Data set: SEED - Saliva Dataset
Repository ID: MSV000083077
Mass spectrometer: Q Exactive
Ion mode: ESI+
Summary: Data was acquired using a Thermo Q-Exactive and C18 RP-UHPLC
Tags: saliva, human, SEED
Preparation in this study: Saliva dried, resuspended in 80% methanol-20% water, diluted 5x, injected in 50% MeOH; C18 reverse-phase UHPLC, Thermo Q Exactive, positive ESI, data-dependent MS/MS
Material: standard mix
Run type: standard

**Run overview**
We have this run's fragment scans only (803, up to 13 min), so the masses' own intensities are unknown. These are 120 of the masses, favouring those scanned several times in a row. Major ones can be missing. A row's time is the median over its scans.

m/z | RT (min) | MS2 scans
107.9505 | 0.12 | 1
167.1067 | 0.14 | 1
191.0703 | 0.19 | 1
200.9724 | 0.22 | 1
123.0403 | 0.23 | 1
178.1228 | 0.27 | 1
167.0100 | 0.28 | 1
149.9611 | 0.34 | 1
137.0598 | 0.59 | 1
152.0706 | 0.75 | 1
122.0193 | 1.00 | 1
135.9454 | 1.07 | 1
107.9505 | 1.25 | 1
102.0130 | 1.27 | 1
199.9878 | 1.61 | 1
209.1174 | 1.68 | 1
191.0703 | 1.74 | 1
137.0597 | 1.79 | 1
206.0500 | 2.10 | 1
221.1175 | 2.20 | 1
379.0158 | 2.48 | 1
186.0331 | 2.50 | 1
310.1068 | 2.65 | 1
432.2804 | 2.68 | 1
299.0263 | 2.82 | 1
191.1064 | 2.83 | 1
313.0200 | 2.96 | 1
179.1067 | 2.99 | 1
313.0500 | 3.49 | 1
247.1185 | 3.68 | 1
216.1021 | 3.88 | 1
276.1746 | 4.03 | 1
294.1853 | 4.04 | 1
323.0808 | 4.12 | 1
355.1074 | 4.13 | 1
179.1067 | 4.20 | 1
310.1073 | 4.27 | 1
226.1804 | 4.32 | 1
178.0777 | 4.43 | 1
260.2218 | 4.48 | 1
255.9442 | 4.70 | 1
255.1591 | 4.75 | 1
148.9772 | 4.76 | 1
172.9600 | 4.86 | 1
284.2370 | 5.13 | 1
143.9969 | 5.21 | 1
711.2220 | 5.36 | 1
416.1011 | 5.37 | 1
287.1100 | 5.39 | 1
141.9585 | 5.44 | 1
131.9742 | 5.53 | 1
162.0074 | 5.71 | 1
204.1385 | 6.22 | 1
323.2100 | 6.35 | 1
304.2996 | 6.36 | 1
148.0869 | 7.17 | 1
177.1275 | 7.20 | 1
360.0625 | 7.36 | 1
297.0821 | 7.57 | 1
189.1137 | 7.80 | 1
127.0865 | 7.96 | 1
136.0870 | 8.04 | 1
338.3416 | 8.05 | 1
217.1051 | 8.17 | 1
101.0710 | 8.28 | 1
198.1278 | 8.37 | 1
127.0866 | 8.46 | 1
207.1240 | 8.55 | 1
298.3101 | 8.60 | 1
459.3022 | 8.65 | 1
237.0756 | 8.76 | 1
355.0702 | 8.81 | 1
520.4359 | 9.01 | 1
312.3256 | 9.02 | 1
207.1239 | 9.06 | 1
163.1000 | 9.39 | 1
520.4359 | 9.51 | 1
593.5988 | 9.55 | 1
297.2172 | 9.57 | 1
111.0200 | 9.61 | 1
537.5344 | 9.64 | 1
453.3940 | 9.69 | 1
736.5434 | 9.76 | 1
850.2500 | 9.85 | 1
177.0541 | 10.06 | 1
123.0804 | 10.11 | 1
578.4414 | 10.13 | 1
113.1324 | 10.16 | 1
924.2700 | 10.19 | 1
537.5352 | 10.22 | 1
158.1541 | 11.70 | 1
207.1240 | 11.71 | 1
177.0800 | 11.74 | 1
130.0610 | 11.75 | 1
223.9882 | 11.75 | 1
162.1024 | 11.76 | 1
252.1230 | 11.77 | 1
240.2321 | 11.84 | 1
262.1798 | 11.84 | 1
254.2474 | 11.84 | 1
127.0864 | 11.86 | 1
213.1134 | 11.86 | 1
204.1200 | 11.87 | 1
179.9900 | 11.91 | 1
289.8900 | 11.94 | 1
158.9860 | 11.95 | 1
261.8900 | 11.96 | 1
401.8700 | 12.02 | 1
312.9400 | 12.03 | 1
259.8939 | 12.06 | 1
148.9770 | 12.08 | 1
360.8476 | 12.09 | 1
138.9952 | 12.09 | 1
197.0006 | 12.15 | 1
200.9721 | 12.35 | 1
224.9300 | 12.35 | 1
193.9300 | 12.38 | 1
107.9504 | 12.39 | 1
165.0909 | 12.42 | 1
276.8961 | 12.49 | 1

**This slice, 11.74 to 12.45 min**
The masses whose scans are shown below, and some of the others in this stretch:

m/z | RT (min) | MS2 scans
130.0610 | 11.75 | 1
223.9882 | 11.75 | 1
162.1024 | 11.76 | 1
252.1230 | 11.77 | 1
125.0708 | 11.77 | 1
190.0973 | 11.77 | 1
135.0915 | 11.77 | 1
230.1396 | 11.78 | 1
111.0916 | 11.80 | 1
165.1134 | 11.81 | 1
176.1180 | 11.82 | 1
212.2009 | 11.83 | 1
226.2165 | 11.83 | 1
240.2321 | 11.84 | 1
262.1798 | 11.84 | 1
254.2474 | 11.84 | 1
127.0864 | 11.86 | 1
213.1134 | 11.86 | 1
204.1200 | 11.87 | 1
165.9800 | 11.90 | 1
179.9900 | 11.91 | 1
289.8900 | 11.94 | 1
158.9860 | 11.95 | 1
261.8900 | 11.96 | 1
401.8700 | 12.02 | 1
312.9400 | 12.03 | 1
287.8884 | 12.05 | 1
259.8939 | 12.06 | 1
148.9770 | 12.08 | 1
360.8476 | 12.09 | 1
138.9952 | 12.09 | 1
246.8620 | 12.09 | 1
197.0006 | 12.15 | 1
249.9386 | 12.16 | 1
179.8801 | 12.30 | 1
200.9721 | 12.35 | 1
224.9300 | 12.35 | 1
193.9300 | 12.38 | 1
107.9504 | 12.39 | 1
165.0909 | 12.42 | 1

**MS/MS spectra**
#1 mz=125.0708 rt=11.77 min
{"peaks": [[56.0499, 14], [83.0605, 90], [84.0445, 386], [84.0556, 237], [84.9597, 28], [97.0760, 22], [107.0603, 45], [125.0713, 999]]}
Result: The ion is C6H9N2O+. Class: Diazines.
Fragment ions: 83.0605 C4H7N2+; 84.0445 C4H6NO+; 97.0760 C5H9N2+; 107.0603 C6H7N2+; 125.0713 C6H9N2O+ precursor

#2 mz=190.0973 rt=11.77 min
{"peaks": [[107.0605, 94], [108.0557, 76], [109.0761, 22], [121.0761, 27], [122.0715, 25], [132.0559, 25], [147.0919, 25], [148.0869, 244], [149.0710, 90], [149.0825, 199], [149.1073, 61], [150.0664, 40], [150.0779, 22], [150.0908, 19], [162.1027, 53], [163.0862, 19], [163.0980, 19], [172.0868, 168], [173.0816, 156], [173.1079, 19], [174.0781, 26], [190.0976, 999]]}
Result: The ion is C10H12N3O+.
Fragment ions: 107.0605 C6H7N2+; 108.0557 C5H6N3+; 109.0761 C6H9N2+; 121.0761 C7H9N2+; 122.0715 C6H8N3+; 132.0559 C7H6N3+; 147.0919 C9H11N2+; 148.0869 C8H10N3+; 149.0710 C8H9N2O+; 150.0664 C7H8N3O+; 150.0908 C9H12NO+; 162.1027 C9H12N3+; 163.0862 C9H11N2O+; 172.0868 C10H10N3+; 174.0781 C10H10N2O+•; 190.0976 C10H12N3O+ precursor

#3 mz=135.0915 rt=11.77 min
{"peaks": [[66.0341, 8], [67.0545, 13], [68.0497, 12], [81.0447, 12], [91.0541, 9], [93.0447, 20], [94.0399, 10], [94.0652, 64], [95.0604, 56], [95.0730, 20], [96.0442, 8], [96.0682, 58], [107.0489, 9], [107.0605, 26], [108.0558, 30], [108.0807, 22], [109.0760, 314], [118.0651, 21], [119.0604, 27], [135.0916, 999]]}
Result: The ion is C8H11N2+.
Fragment ions: 67.0545 C5H7+; 93.0447 C5H5N2+; 94.0652 C6H8N+; 95.0604 C5H7N2+; 107.0605 C6H7N2+; 108.0807 C7H10N+; 109.0760 C6H9N2+; 118.0651 C8H8N+; 119.0604 C7H7N2+; 135.0916 C8H11N2+ precursor

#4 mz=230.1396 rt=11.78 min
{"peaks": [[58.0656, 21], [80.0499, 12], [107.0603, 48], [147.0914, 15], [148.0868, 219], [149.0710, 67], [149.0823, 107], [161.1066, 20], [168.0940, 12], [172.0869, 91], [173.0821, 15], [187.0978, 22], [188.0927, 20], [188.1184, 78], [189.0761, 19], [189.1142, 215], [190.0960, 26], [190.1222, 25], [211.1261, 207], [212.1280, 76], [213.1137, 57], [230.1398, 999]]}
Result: The ion is C12H16N5+. Class: Diazines.
Fragment ions: 58.0656 C3H8N+; 80.0499 C5H6N+; 107.0603 C6H7N2+; 147.0914 C9H11N2+; 148.0868 C8H10N3+; 149.0823 C7H9N4+; 161.1066 C10H13N2+; 172.0869 C10H10N3+; 173.0821 C9H9N4+; 187.0978 C10H11N4+; 188.0927 C9H10N5+; 188.1184 C11H14N3+; 189.1142 C10H13N4+; 190.1222 C10H14N4+•; 213.1137 C12H13N4+; 230.1398 C12H16N5+ precursor

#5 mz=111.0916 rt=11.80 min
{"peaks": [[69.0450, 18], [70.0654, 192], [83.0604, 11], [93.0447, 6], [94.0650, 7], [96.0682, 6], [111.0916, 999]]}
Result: The ion is C6H11N2+.
Fragment ions: 69.0450 C3H5N2+; 70.0654 C4H8N+; 83.0604 C4H7N2+; 111.0916 C6H11N2+ precursor

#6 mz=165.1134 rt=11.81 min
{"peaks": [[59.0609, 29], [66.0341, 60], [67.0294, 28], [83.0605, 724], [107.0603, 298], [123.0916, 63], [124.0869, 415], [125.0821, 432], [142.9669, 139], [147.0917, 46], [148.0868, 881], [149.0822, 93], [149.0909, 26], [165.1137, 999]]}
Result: The ion is C8H13N4+.
Fragment ions: 66.0341 C4H4N+; 83.0605 C4H7N2+; 107.0603 C6H7N2+; 123.0916 C7H11N2+; 124.0869 C6H10N3+; 125.0821 C5H9N4+; 148.0868 C8H10N3+; 149.0822 C7H9N4+; 165.1137 C8H13N4+ precursor

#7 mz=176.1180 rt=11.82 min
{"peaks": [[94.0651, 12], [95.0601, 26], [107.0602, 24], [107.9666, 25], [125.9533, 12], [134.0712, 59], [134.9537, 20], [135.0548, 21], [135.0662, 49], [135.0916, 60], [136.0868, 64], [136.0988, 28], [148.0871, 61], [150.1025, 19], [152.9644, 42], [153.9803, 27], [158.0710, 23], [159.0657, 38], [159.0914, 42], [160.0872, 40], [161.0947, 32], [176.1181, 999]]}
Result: The ion is C10H14N3+.
Fragment ions: 94.0651 C6H8N+; 95.0601 C5H7N2+; 107.0602 C6H7N2+; 134.0712 C7H8N3+; 135.0916 C8H11N2+; 136.0868 C7H10N3+; 136.0988 C8H12N2+•; 148.0871 C8H10N3+; 150.1025 C8H12N3+; 159.0914 C10H11N2+; 160.0872 C9H10N3+; 161.0947 C9H11N3+•; 176.1181 C10H14N3+ precursor

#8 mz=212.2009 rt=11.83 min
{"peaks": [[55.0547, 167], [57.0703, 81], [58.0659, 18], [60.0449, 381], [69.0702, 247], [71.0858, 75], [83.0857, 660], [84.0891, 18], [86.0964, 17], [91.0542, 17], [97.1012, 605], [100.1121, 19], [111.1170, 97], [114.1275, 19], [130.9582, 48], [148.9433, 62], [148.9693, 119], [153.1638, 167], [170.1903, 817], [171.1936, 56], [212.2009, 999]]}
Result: The ion is C13H26NO+.
Fragment ions: 55.0547 C4H7+; 57.0703 C4H9+; 60.0449 C2H6NO+; 69.0702 C5H9+; 71.0858 C5H11+; 83.0857 C6H11+; 97.1012 C7H13+; 111.1170 C8H15+; 153.1638 C11H21+; 170.1903 C11H24N+; 212.2009 C13H26NO+ precursor

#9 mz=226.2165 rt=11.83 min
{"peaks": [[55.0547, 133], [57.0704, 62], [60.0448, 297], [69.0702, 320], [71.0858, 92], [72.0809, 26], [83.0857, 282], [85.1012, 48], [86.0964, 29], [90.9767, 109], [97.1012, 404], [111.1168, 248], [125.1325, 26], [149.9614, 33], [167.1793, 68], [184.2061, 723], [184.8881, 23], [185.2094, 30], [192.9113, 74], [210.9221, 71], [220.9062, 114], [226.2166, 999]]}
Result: The ion is C14H28NO+.
Fragment ions: 55.0547 C4H7+; 57.0704 C4H9+; 60.0448 C2H6NO+; 69.0702 C5H9+; 71.0858 C5H11+; 83.0857 C6H11+; 85.1012 C6H13+; 97.1012 C7H13+; 111.1168 C8H15+; 167.1793 C12H23+; 184.2061 C12H26N+; 226.2166 C14H28NO+ precursor

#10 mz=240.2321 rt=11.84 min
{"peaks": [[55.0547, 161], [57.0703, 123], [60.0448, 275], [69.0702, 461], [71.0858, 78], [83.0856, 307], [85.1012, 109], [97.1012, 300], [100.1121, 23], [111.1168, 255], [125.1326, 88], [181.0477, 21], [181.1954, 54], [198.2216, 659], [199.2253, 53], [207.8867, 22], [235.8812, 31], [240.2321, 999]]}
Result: The ion is C15H30NO+.
Fragment ions: 55.0547 C4H7+; 57.0703 C4H9+; 60.0448 C2H6NO+; 69.0702 C5H9+; 71.0858 C5H11+; 83.0856 C6H11+; 85.1012 C6H13+; 97.1012 C7H13+; 111.1168 C8H15+; 125.1326 C9H17+; 181.1954 C13H25+; 198.2216 C13H28N+; 240.2321 C15H30NO+ precursor

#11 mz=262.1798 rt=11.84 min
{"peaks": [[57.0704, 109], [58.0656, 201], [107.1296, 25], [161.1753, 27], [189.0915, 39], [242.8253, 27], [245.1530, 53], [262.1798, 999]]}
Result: The ion is C16H24NO2+.
Fragment ions: 57.0704 C4H9+; 58.0656 C3H8N+; 189.0915 C12H13O2+; 245.1530 C16H21O2+; 262.1798 C16H24NO2+ precursor

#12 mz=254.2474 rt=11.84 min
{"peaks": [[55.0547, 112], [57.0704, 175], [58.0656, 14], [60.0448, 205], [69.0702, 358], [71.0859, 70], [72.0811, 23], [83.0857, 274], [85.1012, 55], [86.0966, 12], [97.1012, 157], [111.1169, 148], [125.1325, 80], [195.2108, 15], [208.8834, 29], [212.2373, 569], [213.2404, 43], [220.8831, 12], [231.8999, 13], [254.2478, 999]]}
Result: Ion C16H32NO+, likely [M+H]+ of C16H31NO; structure open.
Fragment ions: 55.0547 C4H7+; 57.0704 C4H9+; 60.0448 C2H6NO+; 69.0702 C5H9+; 71.0859 C5H11+; 83.0857 C6H11+; 85.1012 C6H13+; 97.1012 C7H13+; 111.1169 C8H15+; 125.1325 C9H17+; 212.2373 C14H30N+; 254.2478 C16H32NO+ precursor

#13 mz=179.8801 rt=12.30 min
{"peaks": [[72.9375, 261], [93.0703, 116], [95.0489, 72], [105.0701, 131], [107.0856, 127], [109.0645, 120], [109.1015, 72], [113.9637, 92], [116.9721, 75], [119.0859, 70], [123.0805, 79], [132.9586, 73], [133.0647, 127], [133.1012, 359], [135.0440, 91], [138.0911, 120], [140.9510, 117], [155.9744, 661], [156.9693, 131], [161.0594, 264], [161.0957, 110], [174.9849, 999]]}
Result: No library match. No formula scored well.

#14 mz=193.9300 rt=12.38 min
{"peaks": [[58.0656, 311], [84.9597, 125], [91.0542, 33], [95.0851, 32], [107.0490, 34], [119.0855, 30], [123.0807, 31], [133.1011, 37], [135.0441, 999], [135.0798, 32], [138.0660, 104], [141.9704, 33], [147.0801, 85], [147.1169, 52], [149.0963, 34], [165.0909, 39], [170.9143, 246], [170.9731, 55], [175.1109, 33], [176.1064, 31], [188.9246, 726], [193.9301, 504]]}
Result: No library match. No formula scored well.

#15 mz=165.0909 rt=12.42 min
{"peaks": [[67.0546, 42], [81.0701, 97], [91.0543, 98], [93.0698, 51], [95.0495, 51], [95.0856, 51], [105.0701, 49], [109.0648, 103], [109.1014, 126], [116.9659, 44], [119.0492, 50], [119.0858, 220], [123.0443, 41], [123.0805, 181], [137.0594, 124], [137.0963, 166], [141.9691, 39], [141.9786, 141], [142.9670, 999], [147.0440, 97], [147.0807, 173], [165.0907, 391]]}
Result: The ion is C10H13O2+.

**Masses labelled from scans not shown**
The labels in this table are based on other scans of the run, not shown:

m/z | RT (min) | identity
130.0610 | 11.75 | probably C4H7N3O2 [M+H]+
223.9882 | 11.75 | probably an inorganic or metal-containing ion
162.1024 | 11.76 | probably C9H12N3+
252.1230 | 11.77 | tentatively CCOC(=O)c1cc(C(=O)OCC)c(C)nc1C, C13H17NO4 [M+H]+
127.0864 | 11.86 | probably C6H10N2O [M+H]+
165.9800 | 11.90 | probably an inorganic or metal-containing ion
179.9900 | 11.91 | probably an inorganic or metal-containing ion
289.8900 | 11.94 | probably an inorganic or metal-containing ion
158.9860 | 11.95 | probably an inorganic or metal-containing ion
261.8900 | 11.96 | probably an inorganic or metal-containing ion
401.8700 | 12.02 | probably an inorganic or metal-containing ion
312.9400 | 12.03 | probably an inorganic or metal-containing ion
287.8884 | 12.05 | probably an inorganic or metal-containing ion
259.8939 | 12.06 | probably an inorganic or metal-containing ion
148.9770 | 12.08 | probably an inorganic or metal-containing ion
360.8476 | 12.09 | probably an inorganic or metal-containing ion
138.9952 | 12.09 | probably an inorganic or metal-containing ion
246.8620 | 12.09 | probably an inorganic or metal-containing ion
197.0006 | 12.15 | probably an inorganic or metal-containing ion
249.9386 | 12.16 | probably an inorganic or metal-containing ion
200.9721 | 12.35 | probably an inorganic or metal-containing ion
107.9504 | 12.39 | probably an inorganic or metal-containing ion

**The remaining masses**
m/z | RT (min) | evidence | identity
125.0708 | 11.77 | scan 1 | C6H9N2O+
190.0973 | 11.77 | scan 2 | C10H12N3O+
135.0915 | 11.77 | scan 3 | C8H11N2+
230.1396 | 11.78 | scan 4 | C12H16N5+
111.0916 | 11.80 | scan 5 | C6H11N2+
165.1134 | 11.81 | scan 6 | C8H13N4+
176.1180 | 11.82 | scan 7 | C10H14N3+
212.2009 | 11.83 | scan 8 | C13H26NO+
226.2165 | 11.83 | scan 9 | C14H28NO+
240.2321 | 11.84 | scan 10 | C15H30NO+
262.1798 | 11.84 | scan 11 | C16H24NO2+
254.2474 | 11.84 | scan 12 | probably C16H31NO [M+H]+
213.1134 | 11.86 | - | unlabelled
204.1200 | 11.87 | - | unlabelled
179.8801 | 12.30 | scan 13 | unlabelled
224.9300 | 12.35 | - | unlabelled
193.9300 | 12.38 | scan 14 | unlabelled
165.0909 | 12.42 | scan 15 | probably C10H13O2+